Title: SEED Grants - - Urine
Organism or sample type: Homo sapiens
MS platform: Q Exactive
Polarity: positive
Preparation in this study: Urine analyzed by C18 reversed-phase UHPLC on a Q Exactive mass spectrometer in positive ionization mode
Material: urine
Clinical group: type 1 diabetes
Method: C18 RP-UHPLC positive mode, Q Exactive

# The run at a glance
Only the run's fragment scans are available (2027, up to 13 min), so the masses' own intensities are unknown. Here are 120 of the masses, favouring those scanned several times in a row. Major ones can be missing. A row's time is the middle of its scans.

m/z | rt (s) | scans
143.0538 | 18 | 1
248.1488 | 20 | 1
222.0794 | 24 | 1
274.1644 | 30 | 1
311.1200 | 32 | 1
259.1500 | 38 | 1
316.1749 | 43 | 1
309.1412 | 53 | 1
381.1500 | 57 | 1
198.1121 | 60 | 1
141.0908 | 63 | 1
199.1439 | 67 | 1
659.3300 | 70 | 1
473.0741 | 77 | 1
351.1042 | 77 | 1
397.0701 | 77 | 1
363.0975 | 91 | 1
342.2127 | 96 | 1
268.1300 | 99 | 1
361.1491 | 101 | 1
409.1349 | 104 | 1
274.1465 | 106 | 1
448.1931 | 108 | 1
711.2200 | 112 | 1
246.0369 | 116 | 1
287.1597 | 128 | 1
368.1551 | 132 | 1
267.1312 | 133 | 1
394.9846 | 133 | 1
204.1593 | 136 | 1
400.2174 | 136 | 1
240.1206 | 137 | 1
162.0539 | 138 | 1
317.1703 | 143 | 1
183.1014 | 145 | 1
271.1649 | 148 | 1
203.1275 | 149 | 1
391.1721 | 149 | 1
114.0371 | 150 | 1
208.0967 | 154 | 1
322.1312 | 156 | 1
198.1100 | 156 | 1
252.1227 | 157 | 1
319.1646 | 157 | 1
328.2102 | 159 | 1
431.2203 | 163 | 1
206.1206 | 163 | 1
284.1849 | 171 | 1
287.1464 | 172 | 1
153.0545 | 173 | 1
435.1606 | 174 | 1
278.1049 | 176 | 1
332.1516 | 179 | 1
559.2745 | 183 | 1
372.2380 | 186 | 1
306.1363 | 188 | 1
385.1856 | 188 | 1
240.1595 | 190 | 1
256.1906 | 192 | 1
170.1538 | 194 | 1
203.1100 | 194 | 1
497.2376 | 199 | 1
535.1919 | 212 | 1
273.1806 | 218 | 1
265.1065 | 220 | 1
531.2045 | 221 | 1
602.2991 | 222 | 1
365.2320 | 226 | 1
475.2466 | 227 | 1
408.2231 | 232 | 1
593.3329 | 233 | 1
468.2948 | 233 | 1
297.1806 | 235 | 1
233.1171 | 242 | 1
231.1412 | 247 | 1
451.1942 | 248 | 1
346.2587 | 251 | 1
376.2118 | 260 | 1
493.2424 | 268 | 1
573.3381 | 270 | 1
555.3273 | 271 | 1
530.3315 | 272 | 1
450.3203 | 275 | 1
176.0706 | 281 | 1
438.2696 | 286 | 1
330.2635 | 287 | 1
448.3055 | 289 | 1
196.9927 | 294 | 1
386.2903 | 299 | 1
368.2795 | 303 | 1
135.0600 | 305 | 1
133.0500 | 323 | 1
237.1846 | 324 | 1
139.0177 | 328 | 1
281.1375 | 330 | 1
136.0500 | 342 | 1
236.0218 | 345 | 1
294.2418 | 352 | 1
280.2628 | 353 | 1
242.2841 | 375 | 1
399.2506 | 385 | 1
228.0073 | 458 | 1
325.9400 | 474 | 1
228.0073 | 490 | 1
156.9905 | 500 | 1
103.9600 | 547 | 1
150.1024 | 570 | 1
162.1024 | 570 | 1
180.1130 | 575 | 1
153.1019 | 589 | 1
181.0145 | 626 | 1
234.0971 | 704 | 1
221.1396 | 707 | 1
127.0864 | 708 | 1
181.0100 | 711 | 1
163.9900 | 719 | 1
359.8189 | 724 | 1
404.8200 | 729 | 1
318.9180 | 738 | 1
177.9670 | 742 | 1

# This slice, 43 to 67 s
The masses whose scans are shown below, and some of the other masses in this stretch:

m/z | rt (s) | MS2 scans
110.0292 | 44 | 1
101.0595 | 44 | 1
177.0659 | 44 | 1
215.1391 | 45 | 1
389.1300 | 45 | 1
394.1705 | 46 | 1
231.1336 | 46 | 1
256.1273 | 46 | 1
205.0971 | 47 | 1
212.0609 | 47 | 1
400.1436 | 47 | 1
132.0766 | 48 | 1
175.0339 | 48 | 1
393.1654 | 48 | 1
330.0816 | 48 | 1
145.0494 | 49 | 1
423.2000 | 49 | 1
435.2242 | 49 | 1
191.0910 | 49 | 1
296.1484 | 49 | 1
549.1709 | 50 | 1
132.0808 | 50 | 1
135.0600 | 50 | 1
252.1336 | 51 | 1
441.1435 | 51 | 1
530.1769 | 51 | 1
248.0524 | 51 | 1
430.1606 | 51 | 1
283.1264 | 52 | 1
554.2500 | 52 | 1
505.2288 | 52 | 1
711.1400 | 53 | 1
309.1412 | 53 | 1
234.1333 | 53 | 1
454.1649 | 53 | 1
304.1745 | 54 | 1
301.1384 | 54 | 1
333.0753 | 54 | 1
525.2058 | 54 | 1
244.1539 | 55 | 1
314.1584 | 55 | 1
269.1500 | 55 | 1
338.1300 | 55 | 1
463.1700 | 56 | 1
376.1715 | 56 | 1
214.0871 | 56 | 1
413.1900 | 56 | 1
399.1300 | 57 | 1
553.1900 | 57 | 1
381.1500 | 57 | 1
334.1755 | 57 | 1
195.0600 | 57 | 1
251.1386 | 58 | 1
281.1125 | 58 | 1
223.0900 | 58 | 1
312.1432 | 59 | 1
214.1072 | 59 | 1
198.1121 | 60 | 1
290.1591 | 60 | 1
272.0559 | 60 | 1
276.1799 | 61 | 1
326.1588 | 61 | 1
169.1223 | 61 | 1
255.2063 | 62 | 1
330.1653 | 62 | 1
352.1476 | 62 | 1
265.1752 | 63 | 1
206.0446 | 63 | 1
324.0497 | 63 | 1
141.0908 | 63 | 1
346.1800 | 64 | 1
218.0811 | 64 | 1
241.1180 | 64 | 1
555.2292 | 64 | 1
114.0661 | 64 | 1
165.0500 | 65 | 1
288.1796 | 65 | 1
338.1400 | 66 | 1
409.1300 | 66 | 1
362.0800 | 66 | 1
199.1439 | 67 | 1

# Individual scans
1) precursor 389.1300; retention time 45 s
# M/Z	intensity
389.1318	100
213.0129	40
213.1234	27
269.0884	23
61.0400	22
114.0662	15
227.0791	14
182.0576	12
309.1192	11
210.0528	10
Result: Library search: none. No formula scored well. Small ions: 114.0662 C4H8N3O+.

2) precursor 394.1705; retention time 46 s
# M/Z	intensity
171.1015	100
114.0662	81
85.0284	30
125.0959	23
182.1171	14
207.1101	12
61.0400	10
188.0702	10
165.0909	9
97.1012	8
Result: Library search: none. No formula scored well. Small ions: 171.1015 C9H15O3+, 114.0662 C4H8N3O+, 97.1012 C7H13+, 85.0284 C4H5O2+.

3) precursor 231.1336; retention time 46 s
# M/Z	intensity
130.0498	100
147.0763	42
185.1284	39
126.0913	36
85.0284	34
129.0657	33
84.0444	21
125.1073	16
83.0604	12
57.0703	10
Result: Composition C10H19N2O4+; not identified further. Estimated probability 1.00. Class: Carboxylic acids and derivatives.
Peaks:
  57.0703: C4H9+
  83.0604: C4H7N2+
  84.0444: C4H6NO+
  85.0284: C4H5O2+
  125.1073: C7H13N2+
  126.0913: C7H12NO+
  129.0657: C5H9N2O2+
  130.0498: C5H8NO3+
  147.0763: C5H11N2O3+ (loss of C5H8O)
  185.1284: C9H17N2O2+ (loss of CH2O2)

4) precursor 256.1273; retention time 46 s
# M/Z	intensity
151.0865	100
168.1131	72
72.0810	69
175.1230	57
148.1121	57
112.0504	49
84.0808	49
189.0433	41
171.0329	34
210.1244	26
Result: C11H18N3O4+; most likely C11H17N3O4 as [M+H]+. No structure assigned. Estimated probability 0.81.
Ranked candidates for C11H17N3O4 [M+H]+:
  CC(=O)NC(CCCCNC(=O)CC#N)C(=O)O (in silico), p=0.21
  none of these, p=0.79
Peaks:
  72.0810: C4H10N+
  84.0808: C5H10N+
  112.0504: C4H6N3O+
  148.1121: C10H14N+
  151.0865: C8H11N2O+
  168.1131: C8H14N3O+ (loss of C3H4O3)
  210.1244: C10H16N3O2+ (loss of CH2O2)

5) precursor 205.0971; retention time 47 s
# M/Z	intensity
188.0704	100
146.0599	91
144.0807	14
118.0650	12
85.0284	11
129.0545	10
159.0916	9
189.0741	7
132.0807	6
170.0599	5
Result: [M+H]+, C11H12N2O2, NC(Cc1c[nH]c2ccccc12)C(=O)O, Tryptophan [level 2] Ambiguous: O=C(O)CNCc1c[nH]c2ccccc12 fits too. Belongs to Indoles and derivatives.
Peaks:
  118.0650: C8H8N+ (loss of C3H5NO2)
  132.0807: C9H10N+ (loss of C2H3NO2)
  144.0807: C10H10N+ (loss of CH3NO2)
  146.0599: C9H8NO+ (loss of C2H5NO)
  159.0916: C10H11N2+ (loss of CH2O2)
  170.0599: C11H8NO+ (loss of H2O + NH3)
  188.0704: C11H10NO2+ (loss of NH3)

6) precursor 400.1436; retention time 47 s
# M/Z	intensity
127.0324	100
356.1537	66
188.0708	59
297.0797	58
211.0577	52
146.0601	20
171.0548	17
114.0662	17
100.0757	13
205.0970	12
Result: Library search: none. Ranked ion formulas (unconfirmed): C19H22N5O3S+ 0.43. Mass differences fit CO2 to 356.1537. Small ions: 114.0662 C4H8N3O+, 100.0757 C5H10NO+.

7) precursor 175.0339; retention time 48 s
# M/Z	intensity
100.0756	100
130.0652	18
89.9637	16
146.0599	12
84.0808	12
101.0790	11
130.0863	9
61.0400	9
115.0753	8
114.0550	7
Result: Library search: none. No formula scored well.

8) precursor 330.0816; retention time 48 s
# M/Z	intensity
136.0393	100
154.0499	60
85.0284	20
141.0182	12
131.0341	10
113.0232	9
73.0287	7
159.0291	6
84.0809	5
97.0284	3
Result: Composition C13H16NO9+; not identified further. Estimated probability 0.97. Class: Organooxygen compounds.
Peaks:
  73.0287: C3H5O2+
  84.0809: C5H10N+
  85.0284: C4H5O2+
  113.0232: C5H5O3+
  131.0341: C5H7O4+
  136.0393: C7H6NO2+
  141.0182: C6H5O4+
  154.0499: C7H8NO3+
  159.0291: C6H7O5+

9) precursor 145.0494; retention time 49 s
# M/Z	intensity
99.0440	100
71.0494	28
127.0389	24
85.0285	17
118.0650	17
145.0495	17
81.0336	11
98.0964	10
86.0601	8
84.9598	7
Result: Composition C6H9O4+; not identified further. Estimated probability 1.00.
Peaks:
  71.0494: C4H7O+ (loss of C2H2O3)
  81.0336: C5H5O+ (loss of CH2O2 + H2O)
  85.0285: C4H5O2+ (loss of C2H4O2)
  99.0440: C5H7O2+ (loss of CH2O2)
  127.0389: C6H7O3+ (loss of H2O)
  145.0495: C6H9O4+ (precursor)

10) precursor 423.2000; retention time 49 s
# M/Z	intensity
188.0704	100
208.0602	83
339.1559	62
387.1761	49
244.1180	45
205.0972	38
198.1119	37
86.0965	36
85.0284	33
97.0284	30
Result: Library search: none. No formula scored well. Small ions: 97.0284 C5H5O2+, 86.0965 C5H12N+, 85.0284 C4H5O2+.

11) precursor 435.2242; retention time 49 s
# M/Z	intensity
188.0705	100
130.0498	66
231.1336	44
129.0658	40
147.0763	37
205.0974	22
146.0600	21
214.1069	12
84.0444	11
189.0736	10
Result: Ion formula probably C21H31N4O6+. Estimated probability 0.51.
Peaks:
  84.0444: C4H6NO+
  129.0658: C5H9N2O2+
  130.0498: C5H8NO3+
  146.0600: C9H8NO+
  147.0763: C5H11N2O3+
  188.0705: C11H10NO2+
  205.0974: C11H13N2O2+
  214.1069: C10H16NO4+
  231.1336: C10H19N2O4+

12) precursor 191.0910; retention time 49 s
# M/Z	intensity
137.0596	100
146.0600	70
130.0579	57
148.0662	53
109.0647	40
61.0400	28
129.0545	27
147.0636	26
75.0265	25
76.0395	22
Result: C8H15O5+; most likely C8H14O5 as [M+H]+. No structure assigned. Much of the strong signal is not assigned to this ion.

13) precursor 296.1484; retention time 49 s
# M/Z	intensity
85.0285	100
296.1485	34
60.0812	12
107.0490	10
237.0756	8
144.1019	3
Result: Composition C15H22NO5+; not identified further. Estimated probability 1.00. Class: Fatty Acyls.
Ranked candidates for C15H21NO5 [M+H]+:
  4-hydroxyphenylacetoylcarnitine, C[N+](C)(C)CC(CC(=O)[O-])OC(=O)Cc1ccc(O)cc1, p=0.28
  C[N+](C)(C)CC(CC(=O)[O-])OC(=O)Cc1cccc(O)c1 (in silico), p=0.03
  none of these, p=0.69
Peaks:
  60.0812: C3H10N+
  85.0285: C4H5O2+
  107.0490: C7H7O+
  237.0756: C12H13O5+ (loss of C3H9N)
  296.1485: C15H22NO5+ (precursor)

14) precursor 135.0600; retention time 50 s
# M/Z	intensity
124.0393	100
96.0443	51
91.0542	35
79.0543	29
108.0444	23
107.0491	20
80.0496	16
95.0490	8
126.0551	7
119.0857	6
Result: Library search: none. No formula scored well.

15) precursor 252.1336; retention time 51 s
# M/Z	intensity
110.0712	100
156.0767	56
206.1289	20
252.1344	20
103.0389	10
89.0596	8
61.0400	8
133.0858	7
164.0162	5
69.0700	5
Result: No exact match. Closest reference: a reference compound, CCCCC(=O)NC(Cc1c[nH]cn1)C(=O)O ([M+H]+ 240.1343), shifted by +12.0000 (+C). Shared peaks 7, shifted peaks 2. Likely C12H17N3O3, observed as [M+H]+. The link is tentative.
Peaks:
  69.0700: C5H9+
  110.0712: C5H8N3+
  156.0767: C6H10N3O2+ (loss of C6H8O)
  206.1289: C11H16N3O+ (loss of CH2O2)
  252.1344: C12H18N3O3+ (precursor)

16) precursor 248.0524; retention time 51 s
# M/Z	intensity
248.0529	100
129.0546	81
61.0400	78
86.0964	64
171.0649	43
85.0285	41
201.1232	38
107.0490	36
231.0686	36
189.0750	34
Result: C10H11NNaO5+; most likely C10H11NO5 as [M+Na]+. No structure assigned. Estimated probability 0.90. Class: Carboxylic acids and derivatives. Another ion of the same compound would help confirm this.
Peaks:
  85.0285: C4H5O2+
  107.0490: C7H7O+
  129.0546: C6H9O3+
  171.0649: C8H11O4+ (loss of C2NNaO)
  248.0529: C10H11NNaO5+ (precursor)

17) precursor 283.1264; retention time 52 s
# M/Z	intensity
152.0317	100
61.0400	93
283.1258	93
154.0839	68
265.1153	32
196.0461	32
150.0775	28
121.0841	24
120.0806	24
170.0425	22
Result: C11H20N2NaO5+; most likely C11H20N2O5 as [M+Na]+. No structure assigned. Estimated probability 0.98. Class: Carboxylic acids and derivatives.
Peaks:
  120.0806: C8H10N+
  152.0317: C5H7NNaO3+
  154.0839: C6H13NNaO2+
  170.0425: C5H9NNaO4+
  265.1153: C11H18N2NaO4+ (loss of H2O)
  283.1258: C11H20N2NaO5+ (precursor)

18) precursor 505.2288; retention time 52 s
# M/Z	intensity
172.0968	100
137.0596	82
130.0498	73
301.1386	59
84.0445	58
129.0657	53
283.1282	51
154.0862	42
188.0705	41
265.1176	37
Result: C24H33N4O8+; most likely C24H32N4O8 as [M+H]+. No structure assigned. Estimated probability 0.96. Class: Carboxylic acids and derivatives.
Peaks:
  84.0445: C4H6NO+
  129.0657: C5H9N2O2+
  130.0498: C5H8NO3+
  137.0596: C8H9O2+
  154.0862: C8H12NO2+
  172.0968: C8H14NO3+
  188.0705: C11H10NO2+
  265.1176: C13H17N2O4+
  283.1282: C13H19N2O5+
  301.1386: C13H21N2O6+

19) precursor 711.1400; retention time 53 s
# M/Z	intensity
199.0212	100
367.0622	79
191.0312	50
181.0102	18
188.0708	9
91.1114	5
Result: Ion formula probably C28H32NaO20+. Estimated probability 0.79.
Peaks:
  181.0102: C6H6NaO5+
  191.0312: C8H8NaO4+
  199.0212: C6H8NaO6+
  367.0622: C14H16NaO10+

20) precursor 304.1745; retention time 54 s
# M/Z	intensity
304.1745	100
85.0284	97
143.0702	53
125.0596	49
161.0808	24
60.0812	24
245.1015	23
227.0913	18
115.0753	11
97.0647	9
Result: Lipid: CAR 7:1;O2 (C14H25NO6, [M+H]+). Only the carbons, unsaturation and extra oxygens of the chain are known.
Peaks:
  60.0812: C3H10N+
  85.0284: C4H5O2+
  97.0647: C6H9O+
  115.0753: C6H11O2+
  125.0596: C7H9O2+
  143.0702: C7H11O3+
  161.0808: C7H13O4+
  227.0913: C11H15O5+
  245.1015: C11H17O6+ (loss of C3H9N)
  304.1745: C14H26NO6+ (precursor)

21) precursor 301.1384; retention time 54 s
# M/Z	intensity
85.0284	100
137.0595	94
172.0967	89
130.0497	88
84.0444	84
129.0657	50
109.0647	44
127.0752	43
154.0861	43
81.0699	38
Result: Composition C13H21N2O6+; not identified further. Estimated probability 1.00. Class: Carboxylic acids and derivatives.
Peaks:
  81.0699: C6H9+
  84.0444: C4H6NO+
  85.0284: C4H5O2+
  109.0647: C7H9O+
  127.0752: C7H11O2+
  129.0657: C5H9N2O2+
  130.0497: C5H8NO3+
  137.0595: C8H9O2+
  154.0861: C8H12NO2+
  172.0967: C8H14NO3+

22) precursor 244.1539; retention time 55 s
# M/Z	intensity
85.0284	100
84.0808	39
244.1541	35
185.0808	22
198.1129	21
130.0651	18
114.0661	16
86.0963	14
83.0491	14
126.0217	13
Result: [M+H]+ of CAR 5:1, C12H21NO4 (rule-based lipid annotation).
Peaks:
  83.0491: C5H7O+
  84.0808: C5H10N+
  85.0284: C4H5O2+
  86.0963: C5H12N+
  130.0651: C9H8N+
  185.0808: C9H13O4+ (loss of C3H9N)
  198.1129: C10H16NO3+ (loss of C2H6O)
  244.1541: C12H22NO4+ (precursor)

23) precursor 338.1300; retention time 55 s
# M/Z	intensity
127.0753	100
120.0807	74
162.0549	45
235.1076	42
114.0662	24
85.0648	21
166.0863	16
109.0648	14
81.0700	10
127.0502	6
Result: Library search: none. Ranked ion formulas (unconfirmed): C16H18F2N3O3+ 0.18. Small ions: 127.0753 C7H11O2+, 127.0502 C5H7N2O2+, 120.0807 C8H10N+, 114.0662 C4H8N3O+, 109.0648 C7H9O+, 85.0648 C5H9O+, 81.0700 C6H9+.

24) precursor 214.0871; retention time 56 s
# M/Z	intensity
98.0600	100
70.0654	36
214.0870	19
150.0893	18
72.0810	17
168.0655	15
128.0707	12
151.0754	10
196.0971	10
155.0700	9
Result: Ion formula probably C8H17NNaO2S+. Another ion of the same compound would help confirm this. Estimated probability 0.65.
Peaks:
  70.0654: C4H8N+
  72.0810: C4H10N+
  98.0600: C5H8NO+
  128.0707: C6H10NO2+
  150.0893: C7H13NNaO+ (loss of CH4OS)
  214.0870: C8H17NNaO2S+ (precursor)

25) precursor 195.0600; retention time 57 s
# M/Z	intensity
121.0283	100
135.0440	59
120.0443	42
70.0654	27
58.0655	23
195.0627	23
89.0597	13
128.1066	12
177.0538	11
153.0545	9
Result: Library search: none. No formula scored well. Small ions: 70.0654 C4H8N+.

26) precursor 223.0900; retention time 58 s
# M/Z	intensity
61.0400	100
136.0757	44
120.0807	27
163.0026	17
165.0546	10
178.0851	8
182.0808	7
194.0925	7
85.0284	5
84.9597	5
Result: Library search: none. Ranked ion formulas (unconfirmed): C11H15N2OS+ 0.33. Small ions: 136.0757 C8H10NO+, 120.0807 C8H10N+.

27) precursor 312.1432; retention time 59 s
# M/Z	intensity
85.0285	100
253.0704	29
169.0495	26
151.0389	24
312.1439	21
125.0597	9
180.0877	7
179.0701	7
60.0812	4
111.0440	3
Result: Ion formula probably C15H22NO6+. Estimated probability 0.71.
Peaks:
  85.0285: C4H5O2+
  125.0597: C7H9O2+
  151.0389: C8H7O3+
  169.0495: C8H9O4+
  179.0701: C10H11O3+
  253.0704: C12H13O6+ (loss of C3H9N)
  312.1439: C15H22NO6+ (precursor)

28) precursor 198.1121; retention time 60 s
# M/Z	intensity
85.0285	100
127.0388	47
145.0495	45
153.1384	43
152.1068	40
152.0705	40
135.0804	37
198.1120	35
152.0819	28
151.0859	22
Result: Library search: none. No formula scored well. Mass differences fit CH2O2 to 152.1068, C2H6O to 152.0705. Small ions: 152.1068 C9H14NO+, 152.0819 C7H10N3O+, 152.0705 C8H10NO2+, 135.0804 C9H11O+, 127.0388 C6H7O3+, 85.0285 C4H5O2+.

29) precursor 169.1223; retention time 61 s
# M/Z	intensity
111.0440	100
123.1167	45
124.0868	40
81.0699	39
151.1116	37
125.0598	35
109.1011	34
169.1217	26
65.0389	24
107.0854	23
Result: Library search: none. No formula scored well. Mass differences fit H2O to 151.1116, CH2O2 to 123.1167, C2H4O2 to 109.1011. Small ions: 151.1116 C10H15O+, 125.0598 C7H9O2+, 124.0868 C6H10N3+, 123.1167 C9H15+, 111.0440 C6H7O2+, 109.1011 C8H13+, 107.0854 C8H11+, 81.0699 C6H9+, 65.0389 C5H5+.

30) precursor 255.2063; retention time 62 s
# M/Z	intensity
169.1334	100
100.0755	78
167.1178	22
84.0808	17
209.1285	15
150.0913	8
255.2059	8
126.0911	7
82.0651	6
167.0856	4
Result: Ion formula probably C14H27N2O2+. Estimated probability 0.77.
Peaks:
  82.0651: C5H8N+
  84.0808: C5H10N+
  100.0755: C5H10NO+
  126.0911: C7H12NO+
  167.1178: C9H15N2O+ (loss of C5H12O)
  169.1334: C9H17N2O+ (loss of C5H10O)
  255.2059: C14H27N2O2+ (precursor)

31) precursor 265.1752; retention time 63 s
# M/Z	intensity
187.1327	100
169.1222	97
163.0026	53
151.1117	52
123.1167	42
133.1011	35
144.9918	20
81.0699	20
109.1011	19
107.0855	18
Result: Ion formula probably C11H25N2O5+. The call may need more than this one scan. Estimated probability 0.60.
Peaks:
  81.0699: C6H9+
  107.0855: C8H11+
  109.1011: C8H13+
  123.1167: C9H15+
  133.1011: C10H13+
  151.1117: C10H15O+
  169.1222: C10H17O2+
  187.1327: C10H19O3+ (loss of CH6N2O2)

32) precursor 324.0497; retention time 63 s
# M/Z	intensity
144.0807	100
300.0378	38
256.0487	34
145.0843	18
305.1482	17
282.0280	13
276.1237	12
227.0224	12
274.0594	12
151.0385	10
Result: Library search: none. No formula scored well.

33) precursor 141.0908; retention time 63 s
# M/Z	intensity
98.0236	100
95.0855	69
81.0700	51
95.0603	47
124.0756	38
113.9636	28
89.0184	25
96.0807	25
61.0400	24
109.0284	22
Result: C8H13O2+; most likely C8H12O2 as [M+H]+. No structure assigned. Much of the strong signal is not assigned to this ion.

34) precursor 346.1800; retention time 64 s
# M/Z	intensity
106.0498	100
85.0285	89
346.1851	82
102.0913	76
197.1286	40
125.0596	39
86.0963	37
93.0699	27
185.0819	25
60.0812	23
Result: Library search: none. No formula scored well. Small ions: 125.0596 C7H9O2+, 106.0498 C3H8NO3+, 102.0913 C5H12NO+, 93.0699 C7H9+, 86.0963 C5H12N+, 85.0285 C4H5O2+, 60.0812 C3H10N+.

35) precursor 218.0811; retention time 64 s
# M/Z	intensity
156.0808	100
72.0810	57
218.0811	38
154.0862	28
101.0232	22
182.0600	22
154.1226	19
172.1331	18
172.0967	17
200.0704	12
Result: Ion formula probably C12H12NO3+. A better scan would help confirm this. Estimated probability 0.83.
Peaks:
  101.0232: C4H5O3+
  156.0808: C11H10N+ (loss of CH2O3)
  182.0600: C12H8NO+ (loss of 2 H2O)
  200.0704: C12H10NO2+ (loss of H2O)
  218.0811: C12H12NO3+ (precursor)

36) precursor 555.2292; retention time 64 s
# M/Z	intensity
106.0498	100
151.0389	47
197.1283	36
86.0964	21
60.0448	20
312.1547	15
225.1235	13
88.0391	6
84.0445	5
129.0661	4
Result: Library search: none. Ranked ion formulas (unconfirmed): C24H35N4O11+ 0.13. Small ions: 106.0498 C3H8NO3+, 88.0391 C3H6NO2+, 86.0964 C5H12N+, 84.0445 C4H6NO+, 60.0448 C2H6NO+.

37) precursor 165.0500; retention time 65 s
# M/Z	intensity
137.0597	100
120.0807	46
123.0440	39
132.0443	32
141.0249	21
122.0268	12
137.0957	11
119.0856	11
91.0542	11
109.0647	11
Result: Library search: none. No formula scored well. Small ions: 91.0542 C7H7+.

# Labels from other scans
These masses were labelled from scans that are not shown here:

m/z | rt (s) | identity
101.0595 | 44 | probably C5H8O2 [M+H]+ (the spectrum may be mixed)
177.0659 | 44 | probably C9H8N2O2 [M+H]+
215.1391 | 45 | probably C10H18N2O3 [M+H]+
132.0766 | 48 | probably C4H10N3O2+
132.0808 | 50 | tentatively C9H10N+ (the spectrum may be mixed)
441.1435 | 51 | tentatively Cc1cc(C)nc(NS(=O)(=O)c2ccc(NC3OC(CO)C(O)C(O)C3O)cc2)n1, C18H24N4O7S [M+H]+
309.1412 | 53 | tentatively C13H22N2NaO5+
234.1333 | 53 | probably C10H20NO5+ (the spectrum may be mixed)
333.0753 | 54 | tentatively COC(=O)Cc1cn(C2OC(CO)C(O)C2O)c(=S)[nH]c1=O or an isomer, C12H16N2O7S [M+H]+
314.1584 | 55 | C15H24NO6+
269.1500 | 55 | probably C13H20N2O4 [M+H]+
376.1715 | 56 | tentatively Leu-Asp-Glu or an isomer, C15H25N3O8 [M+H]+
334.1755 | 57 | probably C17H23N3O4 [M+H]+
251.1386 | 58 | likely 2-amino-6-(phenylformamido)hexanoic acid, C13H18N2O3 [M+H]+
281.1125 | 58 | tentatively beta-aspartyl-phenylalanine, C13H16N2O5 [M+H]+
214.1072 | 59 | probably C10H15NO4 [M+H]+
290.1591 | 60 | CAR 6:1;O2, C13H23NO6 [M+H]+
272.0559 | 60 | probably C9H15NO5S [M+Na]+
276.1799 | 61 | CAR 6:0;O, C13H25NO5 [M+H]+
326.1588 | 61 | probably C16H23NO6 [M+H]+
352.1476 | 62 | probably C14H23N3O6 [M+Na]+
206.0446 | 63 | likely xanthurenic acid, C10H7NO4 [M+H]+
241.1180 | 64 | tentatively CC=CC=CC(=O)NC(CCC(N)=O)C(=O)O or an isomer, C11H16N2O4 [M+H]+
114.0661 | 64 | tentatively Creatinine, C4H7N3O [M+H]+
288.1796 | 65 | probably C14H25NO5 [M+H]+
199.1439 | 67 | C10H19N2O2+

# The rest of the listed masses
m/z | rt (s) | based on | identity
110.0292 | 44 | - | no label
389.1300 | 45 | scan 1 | no label
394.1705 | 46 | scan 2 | no label
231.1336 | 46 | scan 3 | C10H19N2O4+
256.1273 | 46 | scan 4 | probably C11H17N3O4 [M+H]+
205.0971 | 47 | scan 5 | putatively Tryptophan or an isomer, C11H12N2O2 [M+H]+
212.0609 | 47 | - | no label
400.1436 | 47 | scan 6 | no label
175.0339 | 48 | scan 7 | no label
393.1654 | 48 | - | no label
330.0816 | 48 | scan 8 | C13H16NO9+
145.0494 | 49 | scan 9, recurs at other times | C6H9O4+ (perhaps background, or a peak's tail)
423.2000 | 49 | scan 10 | no label
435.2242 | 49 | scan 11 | tentatively C21H31N4O6+
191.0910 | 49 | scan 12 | probably C8H14O5 [M+H]+ (the spectrum may be mixed)
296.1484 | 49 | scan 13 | C15H22NO5+
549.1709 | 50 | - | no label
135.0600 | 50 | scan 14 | no label
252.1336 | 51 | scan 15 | probably C12H17N3O3 [M+H]+
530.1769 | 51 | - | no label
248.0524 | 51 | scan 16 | probably C10H11NO5 [M+Na]+
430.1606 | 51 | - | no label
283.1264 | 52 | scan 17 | probably C11H20N2O5 [M+Na]+
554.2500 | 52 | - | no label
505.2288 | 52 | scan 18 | probably C24H32N4O8 [M+H]+
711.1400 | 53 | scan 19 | tentatively C28H32NaO20+
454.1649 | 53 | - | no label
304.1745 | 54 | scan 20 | CAR 7:1;O2, C14H25NO6 [M+H]+
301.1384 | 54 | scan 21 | C13H21N2O6+
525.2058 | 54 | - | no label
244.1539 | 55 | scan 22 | CAR 5:1, C12H21NO4 [M+H]+
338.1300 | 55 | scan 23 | no label
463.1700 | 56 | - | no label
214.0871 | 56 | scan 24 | tentatively C8H17NNaO2S+
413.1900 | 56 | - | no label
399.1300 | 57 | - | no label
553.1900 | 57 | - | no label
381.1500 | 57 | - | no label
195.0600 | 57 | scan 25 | no label
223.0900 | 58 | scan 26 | no label
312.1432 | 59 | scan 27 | tentatively C15H22NO6+
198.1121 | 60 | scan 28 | no label
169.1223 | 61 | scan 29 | no label
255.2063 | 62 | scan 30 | tentatively C14H27N2O2+
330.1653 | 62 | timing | probably [M+H]+ of the molecule that gives 352.1476 (C14H23N3O6)
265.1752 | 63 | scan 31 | tentatively C11H25N2O5+
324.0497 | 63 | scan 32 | no label
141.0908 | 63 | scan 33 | probably C8H12O2 [M+H]+ (the spectrum may be mixed)
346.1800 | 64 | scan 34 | no label
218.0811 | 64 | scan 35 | tentatively C12H12NO3+
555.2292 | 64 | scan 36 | no label
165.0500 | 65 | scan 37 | no label
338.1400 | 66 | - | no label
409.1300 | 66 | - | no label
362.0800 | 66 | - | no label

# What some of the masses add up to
- At 62 s, 2 masses probably come from one molecule, C14H23N3O6: 352.1476 [M+Na]+ and 330.1653 [M+H]+.